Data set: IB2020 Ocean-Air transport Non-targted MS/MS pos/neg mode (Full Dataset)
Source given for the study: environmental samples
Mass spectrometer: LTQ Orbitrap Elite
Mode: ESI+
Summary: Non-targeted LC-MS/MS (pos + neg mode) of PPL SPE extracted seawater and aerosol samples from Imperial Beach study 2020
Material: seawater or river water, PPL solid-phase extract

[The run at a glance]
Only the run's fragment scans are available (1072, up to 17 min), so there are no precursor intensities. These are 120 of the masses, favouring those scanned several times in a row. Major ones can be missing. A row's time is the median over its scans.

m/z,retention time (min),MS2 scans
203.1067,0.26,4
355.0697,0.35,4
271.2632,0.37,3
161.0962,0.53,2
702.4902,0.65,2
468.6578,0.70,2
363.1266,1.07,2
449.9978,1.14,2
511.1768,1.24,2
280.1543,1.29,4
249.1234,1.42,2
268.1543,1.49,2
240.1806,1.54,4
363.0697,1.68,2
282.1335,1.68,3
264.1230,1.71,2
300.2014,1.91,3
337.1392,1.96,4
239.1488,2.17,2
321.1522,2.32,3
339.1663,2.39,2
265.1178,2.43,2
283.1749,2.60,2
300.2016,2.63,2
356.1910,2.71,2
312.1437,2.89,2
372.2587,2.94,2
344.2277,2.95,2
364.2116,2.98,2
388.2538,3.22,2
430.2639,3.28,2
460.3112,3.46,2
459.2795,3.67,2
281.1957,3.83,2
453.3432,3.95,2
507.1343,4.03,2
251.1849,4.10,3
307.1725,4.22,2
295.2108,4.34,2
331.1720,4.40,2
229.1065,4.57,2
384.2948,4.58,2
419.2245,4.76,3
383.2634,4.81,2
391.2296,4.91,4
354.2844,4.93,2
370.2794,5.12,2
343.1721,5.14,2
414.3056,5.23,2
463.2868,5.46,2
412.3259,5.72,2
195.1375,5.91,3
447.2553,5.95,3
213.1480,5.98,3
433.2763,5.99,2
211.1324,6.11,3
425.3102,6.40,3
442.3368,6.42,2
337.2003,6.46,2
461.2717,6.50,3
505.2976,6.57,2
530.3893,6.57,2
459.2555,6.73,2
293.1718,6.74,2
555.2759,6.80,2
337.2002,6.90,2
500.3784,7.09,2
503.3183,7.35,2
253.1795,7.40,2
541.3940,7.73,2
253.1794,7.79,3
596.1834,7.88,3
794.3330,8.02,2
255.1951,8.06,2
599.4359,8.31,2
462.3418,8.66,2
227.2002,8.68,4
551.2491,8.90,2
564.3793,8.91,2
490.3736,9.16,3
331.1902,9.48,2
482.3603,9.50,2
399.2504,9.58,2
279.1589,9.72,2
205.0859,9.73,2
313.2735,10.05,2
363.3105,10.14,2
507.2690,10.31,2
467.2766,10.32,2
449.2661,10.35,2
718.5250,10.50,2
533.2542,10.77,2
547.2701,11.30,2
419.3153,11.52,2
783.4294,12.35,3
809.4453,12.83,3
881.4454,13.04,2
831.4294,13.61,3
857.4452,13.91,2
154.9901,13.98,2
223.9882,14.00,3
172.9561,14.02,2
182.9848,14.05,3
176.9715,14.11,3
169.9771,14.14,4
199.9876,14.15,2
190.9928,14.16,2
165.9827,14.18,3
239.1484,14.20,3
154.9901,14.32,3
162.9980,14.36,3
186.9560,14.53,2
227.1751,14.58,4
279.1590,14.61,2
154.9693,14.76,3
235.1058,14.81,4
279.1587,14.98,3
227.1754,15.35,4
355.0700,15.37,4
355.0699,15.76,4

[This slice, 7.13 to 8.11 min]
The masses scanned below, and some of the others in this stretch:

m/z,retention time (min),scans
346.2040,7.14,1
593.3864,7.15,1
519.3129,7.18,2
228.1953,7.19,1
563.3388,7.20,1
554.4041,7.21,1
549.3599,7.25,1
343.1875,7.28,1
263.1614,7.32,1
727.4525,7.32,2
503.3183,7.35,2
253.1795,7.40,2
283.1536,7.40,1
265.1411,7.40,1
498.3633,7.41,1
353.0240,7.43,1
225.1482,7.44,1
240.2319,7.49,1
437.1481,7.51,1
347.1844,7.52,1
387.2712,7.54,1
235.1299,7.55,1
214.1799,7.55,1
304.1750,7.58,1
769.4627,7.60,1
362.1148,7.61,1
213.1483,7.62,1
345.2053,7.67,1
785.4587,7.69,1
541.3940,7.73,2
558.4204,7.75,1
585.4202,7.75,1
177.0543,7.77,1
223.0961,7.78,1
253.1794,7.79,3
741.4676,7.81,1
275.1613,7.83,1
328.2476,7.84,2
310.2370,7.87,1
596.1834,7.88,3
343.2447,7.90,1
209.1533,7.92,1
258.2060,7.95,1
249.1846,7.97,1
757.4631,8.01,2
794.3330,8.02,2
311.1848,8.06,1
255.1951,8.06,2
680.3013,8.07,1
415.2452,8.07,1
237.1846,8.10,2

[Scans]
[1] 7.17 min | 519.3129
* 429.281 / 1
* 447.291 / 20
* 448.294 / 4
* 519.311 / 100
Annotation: C24H48NaO10+; most likely C24H48O10 as [M+Na]+. No structure assigned. Estimated probability 0.97. Likely class: Carboxylic acids and derivatives.
Possible structures for C24H48O10 [M+Na]+ (probability):
CCCCCCCOCCOCCOCCOCCOCCOCCOCCOCCC(=O)O (39%)
CC(O)COC(C)COC(C)COC(C)COC(C)COC(C)COC(C)COCCC(=O)O (6%)
other (55%)
Peaks:
m/z 447.291 C21H44NaO8+ (loss of C3H4O2)
m/z 519.311 precursor

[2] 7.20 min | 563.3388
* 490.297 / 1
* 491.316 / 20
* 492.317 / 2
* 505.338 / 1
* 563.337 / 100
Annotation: C26H52NaO11+; most likely C26H52O11 as [M+Na]+. No structure assigned. Estimated probability 0.96. Likely class: Carboxylic acids and derivatives.
Possible structures for C26H52O11 [M+Na]+ (probability):
CCCCCCCOCCOCCOCCOCCOCCOCCOCCOCCOCCC(=O)O (48%)
other (52%)
Peaks:
m/z 491.316 C23H48NaO9+ (loss of C3H4O2)
m/z 563.337 precursor

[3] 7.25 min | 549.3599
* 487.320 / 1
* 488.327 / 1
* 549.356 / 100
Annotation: Tentative composition C26H54NaO10+. Another ion of the same compound would help confirm this. Estimated probability 0.78.
Peaks:
m/z 487.320 C24H48NaO8+ (loss of C2H6O2)
m/z 549.356 precursor

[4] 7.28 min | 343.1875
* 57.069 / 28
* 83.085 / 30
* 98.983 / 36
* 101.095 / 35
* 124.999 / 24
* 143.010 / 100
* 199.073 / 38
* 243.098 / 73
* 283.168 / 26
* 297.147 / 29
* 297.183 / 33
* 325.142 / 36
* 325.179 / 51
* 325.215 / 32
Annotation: [M+H]+ of C14H31O7P; best candidate, uncertain: bis(2-butoxyethyl) 2-hydroxyethyl phosphate, CCCCOCCOP(=O)(OCCO)OCCOCCCC. Estimated probability 0.59.
Possible structures for C14H31O7P [M+H]+ (probability):
bis(2-butoxyethyl) 2-hydroxyethyl phosphate, CCCCOCCOP(=O)(OCCO)OCCOCCCC (59%)
other (41%)
Peaks:
m/z 57.069 C4H9+
m/z 83.085 C6H11+
m/z 98.983 H4O4P+
m/z 101.095 C6H13O+
m/z 124.999 C2H6O4P+
m/z 143.010 C2H8O5P+
m/z 199.073 C6H16O5P+
m/z 243.098 C8H20O6P+

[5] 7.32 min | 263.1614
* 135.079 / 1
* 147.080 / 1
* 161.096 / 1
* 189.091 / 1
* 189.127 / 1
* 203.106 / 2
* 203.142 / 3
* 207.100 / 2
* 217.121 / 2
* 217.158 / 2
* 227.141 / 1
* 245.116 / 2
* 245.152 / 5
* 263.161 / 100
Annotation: Tentative composition C14H24NaO3+. Another ion of the same compound would help confirm this.

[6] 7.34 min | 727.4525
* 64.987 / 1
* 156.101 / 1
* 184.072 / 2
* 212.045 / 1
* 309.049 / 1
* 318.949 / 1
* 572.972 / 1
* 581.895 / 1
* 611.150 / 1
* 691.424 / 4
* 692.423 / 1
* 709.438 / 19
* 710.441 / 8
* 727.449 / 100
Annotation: C41H63N2O9+; most likely C41H62N2O9 as [M+H]+. No structure assigned. Estimated probability 0.72.
Peaks:
m/z 156.101 C8H14NO2+
m/z 709.438 C41H61N2O8+ (loss of H2O)
m/z 727.449 precursor

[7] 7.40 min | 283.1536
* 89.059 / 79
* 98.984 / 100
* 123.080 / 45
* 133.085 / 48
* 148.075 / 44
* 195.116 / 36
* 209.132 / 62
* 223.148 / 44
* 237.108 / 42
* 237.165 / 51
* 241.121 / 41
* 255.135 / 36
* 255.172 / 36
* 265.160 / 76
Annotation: Tentative composition C15H23O5+.

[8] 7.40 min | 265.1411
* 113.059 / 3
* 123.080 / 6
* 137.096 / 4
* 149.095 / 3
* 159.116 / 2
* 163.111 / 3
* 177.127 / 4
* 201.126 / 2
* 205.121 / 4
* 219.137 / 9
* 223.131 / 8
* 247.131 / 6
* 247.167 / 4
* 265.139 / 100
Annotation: Neutral losses: H2O to 247.131, C2H2O to 223.131. Small ions: 163.111 C11H15O+, 159.116 C12H15+, 149.095 C10H13O+, 137.096 C9H13O+, 123.080 C8H11O+, 113.059 C6H9O2+.

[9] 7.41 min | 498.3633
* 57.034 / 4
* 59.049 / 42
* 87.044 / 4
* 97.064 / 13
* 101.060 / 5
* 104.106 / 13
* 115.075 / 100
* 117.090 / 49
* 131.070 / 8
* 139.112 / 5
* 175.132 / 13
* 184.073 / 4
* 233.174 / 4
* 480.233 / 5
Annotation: C24H52NO9+; most likely C24H48O9 as [M+NH4]+. No structure assigned. Estimated probability 0.85. Likely class: Organooxygen compounds.
Peaks:
m/z 59.049 C3H7O+
m/z 87.044 C4H7O2+
m/z 97.064 C6H9O+
m/z 101.060 C5H9O2+
m/z 115.075 C6H11O2+
m/z 117.090 C6H13O2+
m/z 131.070 C6H11O3+
m/z 139.112 C9H15O+
m/z 175.132 C9H19O3+
m/z 233.174 C12H25O4+

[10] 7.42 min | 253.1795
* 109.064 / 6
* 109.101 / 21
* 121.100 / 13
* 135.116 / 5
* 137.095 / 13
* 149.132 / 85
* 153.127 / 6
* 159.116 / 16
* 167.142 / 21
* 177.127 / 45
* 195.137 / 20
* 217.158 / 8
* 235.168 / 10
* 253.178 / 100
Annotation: C15H25O3+; most likely C15H24O3 as [M+H]+. No structure assigned. Estimated probability 0.88.
Peaks:
m/z 109.064 C7H9O+
m/z 109.101 C8H13+
m/z 121.100 C9H13+
m/z 135.116 C10H15+
m/z 137.095 C9H13O+
m/z 149.132 C11H17+
m/z 153.127 C10H17O+
m/z 159.116 C12H15+
m/z 167.142 C11H19O+ (loss of C4H6O2)
m/z 177.127 C12H17O+ (loss of C3H8O2)
m/z 195.137 C12H19O2+ (loss of C3H6O)
m/z 217.158 C15H21O+ (loss of 2 H2O)
m/z 235.168 C15H23O2+ (loss of H2O)
m/z 253.178 precursor

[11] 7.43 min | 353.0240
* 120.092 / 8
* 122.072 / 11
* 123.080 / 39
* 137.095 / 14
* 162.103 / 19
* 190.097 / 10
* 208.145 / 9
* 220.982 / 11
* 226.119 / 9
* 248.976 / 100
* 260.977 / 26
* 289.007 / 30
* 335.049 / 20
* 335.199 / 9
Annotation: Ranked ion formulas (unconfirmed): C13H14BrN4O3+ 0.18. Neutral losses: CH2O2 + H2O to 289.007, C5H8O4 to 220.982. Small ions: 137.095 C9H13O+, 123.080 C8H11O+.

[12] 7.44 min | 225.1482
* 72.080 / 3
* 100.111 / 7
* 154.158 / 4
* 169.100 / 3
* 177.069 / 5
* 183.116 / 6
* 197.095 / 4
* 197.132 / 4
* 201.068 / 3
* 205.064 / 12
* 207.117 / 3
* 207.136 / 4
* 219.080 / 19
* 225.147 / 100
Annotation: Ion formula C13H21O3+; adduct and structure open. A better scan would help confirm this.

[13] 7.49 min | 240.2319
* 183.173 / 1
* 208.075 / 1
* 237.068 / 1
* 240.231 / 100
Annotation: Tentative composition C15H30NO+.

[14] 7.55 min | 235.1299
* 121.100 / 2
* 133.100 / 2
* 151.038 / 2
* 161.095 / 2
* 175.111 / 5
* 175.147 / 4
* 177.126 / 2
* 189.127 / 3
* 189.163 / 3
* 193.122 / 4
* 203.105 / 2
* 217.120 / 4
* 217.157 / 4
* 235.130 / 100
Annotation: Tentative composition C12H20NaO3+. A better scan would help confirm this.

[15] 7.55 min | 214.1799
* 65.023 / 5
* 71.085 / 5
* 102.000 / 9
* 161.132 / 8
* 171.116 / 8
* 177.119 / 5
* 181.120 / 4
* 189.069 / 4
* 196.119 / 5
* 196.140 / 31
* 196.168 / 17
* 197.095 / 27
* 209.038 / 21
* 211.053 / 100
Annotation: Ion formula C12H24NO2+; adduct and structure open. A better scan would help confirm this.

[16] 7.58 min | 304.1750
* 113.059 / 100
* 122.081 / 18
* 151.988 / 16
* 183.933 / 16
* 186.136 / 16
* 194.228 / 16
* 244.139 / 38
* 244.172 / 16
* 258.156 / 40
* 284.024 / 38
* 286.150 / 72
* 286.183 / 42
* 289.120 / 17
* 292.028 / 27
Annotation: Tentative composition C14H26NO6+. A better scan would help confirm this.

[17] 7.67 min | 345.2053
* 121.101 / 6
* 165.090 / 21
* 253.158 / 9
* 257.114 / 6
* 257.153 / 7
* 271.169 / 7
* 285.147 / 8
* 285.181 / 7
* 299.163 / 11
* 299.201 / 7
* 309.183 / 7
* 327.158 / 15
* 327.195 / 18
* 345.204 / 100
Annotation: Ion formula C21H29O4+; adduct and structure open. Estimated probability 1.00.
Peaks:
m/z 121.101 C9H13+
m/z 165.090 C10H13O2+
m/z 253.158 C18H21O+ (loss of C3H8O3)
m/z 257.153 C17H21O2+ (loss of C4H8O2)
m/z 285.147 C18H21O3+ (loss of C3H8O)
m/z 299.163 C19H23O3+ (loss of C2H6O)
m/z 309.183 C21H25O2+ (loss of 2 H2O)
m/z 327.195 C21H27O3+ (loss of H2O)
m/z 345.204 precursor

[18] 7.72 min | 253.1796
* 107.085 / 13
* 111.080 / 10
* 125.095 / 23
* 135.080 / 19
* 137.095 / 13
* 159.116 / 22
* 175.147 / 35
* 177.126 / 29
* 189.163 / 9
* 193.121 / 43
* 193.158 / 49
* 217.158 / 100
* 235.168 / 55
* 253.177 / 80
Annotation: Level 3: related to the [M+H-H2O]+ ion of 5-hydroxyculmorin, CC1(C)C(O)CCC2(C)C3C(O)CC2(C)C(O)C31, with +O (+15.9949 Da). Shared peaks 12, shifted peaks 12. Ion formula C15H25O3+. The link is tentative.
Peaks:
m/z 107.085 C8H11+
m/z 111.080 C7H11O+
m/z 125.095 C8H13O+
m/z 135.080 C9H11O+
m/z 137.095 C9H13O+
m/z 159.116 C12H15+
m/z 175.147 C13H19+ (loss of C2H6O3)
m/z 177.126 C12H17O+ (loss of C3H8O2)
m/z 193.158 C13H21O+ (loss of C2H4O2)
m/z 217.158 C15H21O+ (loss of 2 H2O)
m/z 235.168 C15H23O2+ (loss of H2O)
m/z 253.177 precursor

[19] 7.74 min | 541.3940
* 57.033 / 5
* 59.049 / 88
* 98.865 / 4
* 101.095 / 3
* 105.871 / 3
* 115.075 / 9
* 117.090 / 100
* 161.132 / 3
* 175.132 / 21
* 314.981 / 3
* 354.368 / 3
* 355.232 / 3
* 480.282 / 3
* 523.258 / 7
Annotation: [M+H]+ of C27H56O10. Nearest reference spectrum PPG (9), C(OC(C)COC(C)COC(C)COC(C)CO)C(C)OCC(C)OCC(C)OCC(C)OCC(C)O; the fit is partial, so an isomer is as likely. Class: Organooxygen compounds.
Peaks:
m/z 57.033 C3H5O+
m/z 59.049 C3H7O+
m/z 101.095 C6H13O+
m/z 115.075 C6H11O2+
m/z 117.090 C6H13O2+
m/z 175.132 C9H19O3+

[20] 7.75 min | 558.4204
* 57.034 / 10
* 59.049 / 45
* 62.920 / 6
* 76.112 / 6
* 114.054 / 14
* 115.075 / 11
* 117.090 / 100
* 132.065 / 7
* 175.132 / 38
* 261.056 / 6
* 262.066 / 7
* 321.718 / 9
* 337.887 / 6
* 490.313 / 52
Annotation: Comes out with scan 19, and the two masses fit one molecule, C27H56O10, as [M+H]+ there and [M+NH4]+ here. [M+NH4]+ of C27H56O10; a weak lead is PPG (9), CC(O)COC(C)COC(C)COC(C)COC(C)COC(C)COC(C)COC(C)COC(C)CO or something close to it. Estimated probability 0.52. Likely class: Organooxygen compounds.
Possible structures for C27H56O10 [M+NH4]+ (probability):
PPG (9), CC(O)COC(C)COC(C)COC(C)COC(C)COC(C)COC(C)COC(C)COC(C)CO (36%)
other (64%)
Peaks:
m/z 57.034 C3H5O+
m/z 59.049 C3H7O+
m/z 115.075 C6H11O2+
m/z 117.090 C6H13O2+
m/z 175.132 C9H19O3+

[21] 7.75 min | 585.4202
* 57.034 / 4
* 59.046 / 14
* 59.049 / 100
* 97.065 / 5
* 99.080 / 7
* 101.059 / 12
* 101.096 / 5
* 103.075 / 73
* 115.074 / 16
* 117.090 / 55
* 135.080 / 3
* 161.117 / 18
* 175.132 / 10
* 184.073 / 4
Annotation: Ion formula C29H61O11+; adduct and structure open. Estimated probability 0.98.
Peaks:
m/z 59.049 C3H7O+
m/z 97.065 C6H9O+
m/z 99.080 C6H11O+
m/z 101.059 C5H9O2+
m/z 101.096 C6H13O+
m/z 103.075 C5H11O2+
m/z 115.074 C6H11O2+
m/z 117.090 C6H13O2+
m/z 161.117 C8H17O3+
m/z 175.132 C9H19O3+

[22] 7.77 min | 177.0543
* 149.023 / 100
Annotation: Ion formula C10H9O3+; adduct and structure open. Estimated probability 0.96.
Possible structures (probability):
Monoethyl phthalate, CCOC(=O)c1ccccc1C(=O)O as [M+H-H2O]+ (28%)
3,4-dihydro-2-benzoxepine-1,5-dione, O=C1CCOC(=O)c2ccccc21 as [M+H]+ (6%)
other (66%)
Peaks:
m/z 149.023 C8H5O3+ (loss of C2H4)

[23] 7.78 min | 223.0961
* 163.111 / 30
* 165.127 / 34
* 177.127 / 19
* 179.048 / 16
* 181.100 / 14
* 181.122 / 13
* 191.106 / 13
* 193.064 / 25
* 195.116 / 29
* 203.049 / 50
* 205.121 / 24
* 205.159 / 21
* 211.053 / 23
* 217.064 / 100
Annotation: Ion formula C12H15O4+; adduct and structure open. A better scan would help confirm this.

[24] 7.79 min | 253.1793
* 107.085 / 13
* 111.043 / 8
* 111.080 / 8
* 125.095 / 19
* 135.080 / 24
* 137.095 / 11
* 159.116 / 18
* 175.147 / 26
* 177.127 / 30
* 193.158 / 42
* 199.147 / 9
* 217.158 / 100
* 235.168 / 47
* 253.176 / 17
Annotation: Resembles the [M+H-H2O]+ spectrum of 5-hydroxyculmorin (CC1(C)C(O)CCC2(C)C3C(O)CC2(C)C(O)C31, m/z 237.1849); the precursor differs by +O. (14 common, 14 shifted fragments) That gives C15H25O3+. Reads as an extra oxygen (hydroxylated or oxidized form). Treat the relationship as a lead only.
Peaks:
m/z 107.085 C8H11+
m/z 111.043 C6H7O2+
m/z 111.080 C7H11O+
m/z 125.095 C8H13O+
m/z 135.080 C9H11O+
m/z 137.095 C9H13O+
m/z 159.116 C12H15+
m/z 175.147 C13H19+ (loss of C2H6O3)
m/z 177.127 C12H17O+ (loss of C3H8O2)
m/z 193.158 C13H21O+ (loss of C2H4O2)
m/z 217.158 C15H21O+ (loss of 2 H2O)
m/z 235.168 C15H23O2+ (loss of H2O)
m/z 253.176 precursor

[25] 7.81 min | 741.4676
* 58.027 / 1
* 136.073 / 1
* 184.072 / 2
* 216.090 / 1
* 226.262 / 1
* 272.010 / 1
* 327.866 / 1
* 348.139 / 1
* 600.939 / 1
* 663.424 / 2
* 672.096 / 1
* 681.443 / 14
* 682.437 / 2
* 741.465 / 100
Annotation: Tentative composition C45H66NaO7+. A better scan would help confirm this. Estimated probability 0.61.
Peaks:
m/z 663.424 C41H59O7+ (loss of C4H7Na)
m/z 681.443 C43H62NaO5+ (loss of C2H4O2)
m/z 741.465 precursor

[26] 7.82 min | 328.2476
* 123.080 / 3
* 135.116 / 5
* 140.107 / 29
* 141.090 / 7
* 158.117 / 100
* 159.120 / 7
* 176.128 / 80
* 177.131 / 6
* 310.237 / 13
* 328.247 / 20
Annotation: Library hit: C1CCCCCCC(C)OC(=O)CC(O)C(CC(C)C)NC1=O; C18H33NO4; [M+H]+.
Peaks:
m/z 123.080 C8H11O+
m/z 135.116 C10H15+
m/z 140.107 C8H14NO+
m/z 158.117 C8H16NO2+
m/z 176.128 C8H18NO3+
m/z 310.237 C18H32NO3+ (loss of H2O)
m/z 328.247 precursor

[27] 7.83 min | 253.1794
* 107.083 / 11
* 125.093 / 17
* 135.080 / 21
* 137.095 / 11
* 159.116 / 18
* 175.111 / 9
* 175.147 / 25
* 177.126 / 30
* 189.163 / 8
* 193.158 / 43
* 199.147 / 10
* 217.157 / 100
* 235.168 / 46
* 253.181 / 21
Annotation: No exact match. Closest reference: 5-hydroxyculmorin, CC1(C)C(O)CCC2(C)C3C(O)CC2(C)C(O)C31 ([M+H-H2O]+ 237.1849), shifted by +15.9949 (+O). 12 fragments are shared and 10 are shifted. That gives C15H25O3+. The link is tentative.
Peaks:
m/z 135.080 C9H11O+
m/z 137.095 C9H13O+
m/z 159.116 C12H15+
m/z 175.111 C12H15O+
m/z 175.147 C13H19+ (loss of C2H6O3)
m/z 177.126 C12H17O+ (loss of C3H8O2)
m/z 193.158 C13H21O+ (loss of C2H4O2)
m/z 217.157 C15H21O+ (loss of 2 H2O)
m/z 235.168 C15H23O2+ (loss of H2O)
m/z 253.181 precursor

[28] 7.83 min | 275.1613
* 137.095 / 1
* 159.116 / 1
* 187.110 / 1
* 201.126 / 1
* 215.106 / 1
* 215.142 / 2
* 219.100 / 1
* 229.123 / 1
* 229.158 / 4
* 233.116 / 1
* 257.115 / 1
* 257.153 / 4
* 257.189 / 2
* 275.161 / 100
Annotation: Ion formula C15H24NaO3+; adduct and structure open. Another ion of the same compound would help confirm this.

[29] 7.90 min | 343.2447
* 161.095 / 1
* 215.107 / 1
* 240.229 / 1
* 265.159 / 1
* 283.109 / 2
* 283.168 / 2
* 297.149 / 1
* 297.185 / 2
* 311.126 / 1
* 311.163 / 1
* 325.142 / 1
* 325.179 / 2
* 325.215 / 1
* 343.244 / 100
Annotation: Not annotated.

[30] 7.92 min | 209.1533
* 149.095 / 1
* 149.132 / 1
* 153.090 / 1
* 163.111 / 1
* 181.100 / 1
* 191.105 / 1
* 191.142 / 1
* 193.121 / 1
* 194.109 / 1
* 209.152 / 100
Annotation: C13H21O2+; most likely C13H20O2 as [M+H]+. No structure assigned. Estimated probability 0.75.
Peaks:
m/z 149.095 C10H13O+ (loss of C3H8O)
m/z 149.132 C11H17+ (loss of C2H4O2)
m/z 153.090 C9H13O2+ (loss of C4H8)
m/z 163.111 C11H15O+ (loss of C2H6O)
m/z 191.142 C13H19O+ (loss of H2O)
m/z 193.121 C12H17O2+ (loss of CH4)
m/z 209.152 precursor

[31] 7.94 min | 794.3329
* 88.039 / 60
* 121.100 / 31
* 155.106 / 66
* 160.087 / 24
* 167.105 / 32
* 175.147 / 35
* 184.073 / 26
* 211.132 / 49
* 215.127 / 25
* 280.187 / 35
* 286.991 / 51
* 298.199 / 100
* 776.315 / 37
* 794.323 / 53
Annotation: Small ions: 155.106 C9H15O2+, 121.100 C9H13+, 88.039 C3H6NO2+.

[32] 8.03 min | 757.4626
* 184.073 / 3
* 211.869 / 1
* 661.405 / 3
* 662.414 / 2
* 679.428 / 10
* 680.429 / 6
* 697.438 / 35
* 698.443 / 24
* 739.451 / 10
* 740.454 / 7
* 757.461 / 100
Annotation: Tentative composition C42H65N2O10+. A better scan would help confirm this. Estimated probability 0.85.
Peaks:
m/z 661.405 C41H57O7+
m/z 679.428 C40H59N2O7+ (loss of C2H6O3)
m/z 697.438 C40H61N2O8+ (loss of C2H4O2)
m/z 739.451 C42H63N2O9+ (loss of H2O)
m/z 757.461 precursor

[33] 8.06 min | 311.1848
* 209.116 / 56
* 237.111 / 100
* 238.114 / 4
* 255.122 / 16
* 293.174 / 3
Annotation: C17H27O5+; most likely C17H26O5 as [M+H]+. No structure assigned. Estimated probability 0.83.
Peaks:
m/z 209.116 C12H17O3+
m/z 237.111 C13H17O4+ (loss of C4H10O)
m/z 255.122 C13H19O5+ (loss of C4H8)

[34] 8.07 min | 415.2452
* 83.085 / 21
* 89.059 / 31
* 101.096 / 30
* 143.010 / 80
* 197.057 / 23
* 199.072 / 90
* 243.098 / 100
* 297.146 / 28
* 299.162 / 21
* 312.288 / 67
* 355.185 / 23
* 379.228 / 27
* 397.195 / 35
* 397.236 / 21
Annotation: C18H40O8P+; most likely C18H39O8P as [M+H]+. No structure assigned. Estimated probability 0.94. Likely class: Organic phosphoric acids and derivatives.
Possible structures for C18H39O8P [M+H]+ (probability):
bis(2-butoxyethyl) 2-(3-hydroxybutoxy)ethyl phosphate, CCCCOCCOP(=O)(OCCOCCCC)OCCOCCC(C)O (24%)
bis(2-butoxyethyl) 2-(4-hydroxybutoxy)ethyl phosphate, CCCCOCCOP(=O)(OCCOCCCC)OCCOCCCCO (10%)
bis(2-butoxyethyl) 2-(2-hydroxybutoxy)ethyl phosphate, CCCCOCCOP(=O)(OCCOCCCC)OCCOCC(O)CC (in silico) (5%)
other (61%)
Peaks:
m/z 83.085 C6H11+
m/z 89.059 C4H9O2+
m/z 101.096 C6H13O+
m/z 143.010 C2H8O5P+
m/z 197.057 C6H14O5P+
m/z 199.072 C6H16O5P+
m/z 243.098 C8H20O6P+

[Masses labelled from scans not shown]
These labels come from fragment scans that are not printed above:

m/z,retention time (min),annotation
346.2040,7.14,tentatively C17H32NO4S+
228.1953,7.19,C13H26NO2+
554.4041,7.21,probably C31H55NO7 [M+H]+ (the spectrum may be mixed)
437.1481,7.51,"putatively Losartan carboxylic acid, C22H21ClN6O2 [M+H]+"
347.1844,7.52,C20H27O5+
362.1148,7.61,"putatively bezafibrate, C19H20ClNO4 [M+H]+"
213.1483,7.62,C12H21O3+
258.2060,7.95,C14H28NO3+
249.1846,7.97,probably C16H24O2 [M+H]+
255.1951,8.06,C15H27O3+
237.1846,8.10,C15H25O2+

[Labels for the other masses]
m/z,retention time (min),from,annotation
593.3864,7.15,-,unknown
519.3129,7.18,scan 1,probably C24H48O10 [M+Na]+
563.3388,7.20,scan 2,probably C26H52O11 [M+Na]+
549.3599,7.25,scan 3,tentatively C26H54NaO10+
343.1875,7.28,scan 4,"tentatively bis(2-butoxyethyl) 2-hydroxyethyl phosphate, C14H31O7P [M+H]+, usually a lab contaminant"
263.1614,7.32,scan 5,tentatively C14H24NaO3+
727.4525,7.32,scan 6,probably C41H62N2O9 [M+H]+
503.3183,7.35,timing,probably [M+Na]+ of the molecule that gives 498.3633 (C24H48O9)
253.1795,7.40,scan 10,probably C15H24O3 [M+H]+
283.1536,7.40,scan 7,tentatively C15H23O5+
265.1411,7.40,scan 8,unknown
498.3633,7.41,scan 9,probably C24H48O9 [M+NH4]+
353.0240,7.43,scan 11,unknown
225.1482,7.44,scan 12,probably C13H21O3+
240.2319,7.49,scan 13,tentatively C15H30NO+
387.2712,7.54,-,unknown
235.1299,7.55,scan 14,tentatively C12H20NaO3+
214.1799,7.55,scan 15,probably C12H24NO2+
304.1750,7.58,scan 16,tentatively C14H26NO6+
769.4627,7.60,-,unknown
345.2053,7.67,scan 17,C21H29O4+
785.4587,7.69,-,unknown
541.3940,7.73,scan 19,"tentatively PPG (9) or an isomer, C27H56O10 [M+H]+, usually a lab contaminant"
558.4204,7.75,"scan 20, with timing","probably [M+NH4]+ of the molecule that gives 541.3940 (tentatively PPG (9) or an isomer), usually a lab contaminant"
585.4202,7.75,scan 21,C29H61O11+
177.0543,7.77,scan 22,C10H9O3+
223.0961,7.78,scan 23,probably C12H15O4+
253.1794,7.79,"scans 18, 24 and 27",C15H25O3+
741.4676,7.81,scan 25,tentatively C45H66NaO7+
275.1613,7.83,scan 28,probably C15H24NaO3+
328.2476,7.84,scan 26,"putatively CC(C)CC1NC(=O)CCCCCCCC(C)OC(=O)CC1O, C18H33NO4 [M+H]+"
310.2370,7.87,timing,probably [M+H-H2O]+ of the molecule that gives 328.2476 (putatively CC(C)CC1NC(=O)CCCCCCCC(C)OC(=O)CC1O)
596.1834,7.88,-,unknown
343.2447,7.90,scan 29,unknown
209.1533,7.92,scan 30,probably C13H20O2 [M+H]+
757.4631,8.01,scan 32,tentatively C42H65N2O10+
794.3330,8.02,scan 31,unknown
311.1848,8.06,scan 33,probably C17H26O5 [M+H]+
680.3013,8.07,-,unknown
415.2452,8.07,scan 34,probably C18H39O8P [M+H]+

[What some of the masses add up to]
- At 7.41 min, 2 masses probably come from one molecule, C24H48O9: 498.3633 [M+NH4]+ and 503.3183 [M+Na]+.
- At 7.73 min, 2 masses probably come from one molecule, tentatively PPG (9) or an isomer (C27H56O10), usually a lab contaminant: 541.3940 [M+H]+ and 558.4204 [M+NH4]+.
- At 7.84 min, 2 masses probably come from one molecule, putatively CC(C)CC1NC(=O)CCCCCCCC(C)OC(=O)CC1O (C18H33NO4): 328.2476 [M+H]+ and 310.2370 [M+H-H2O]+.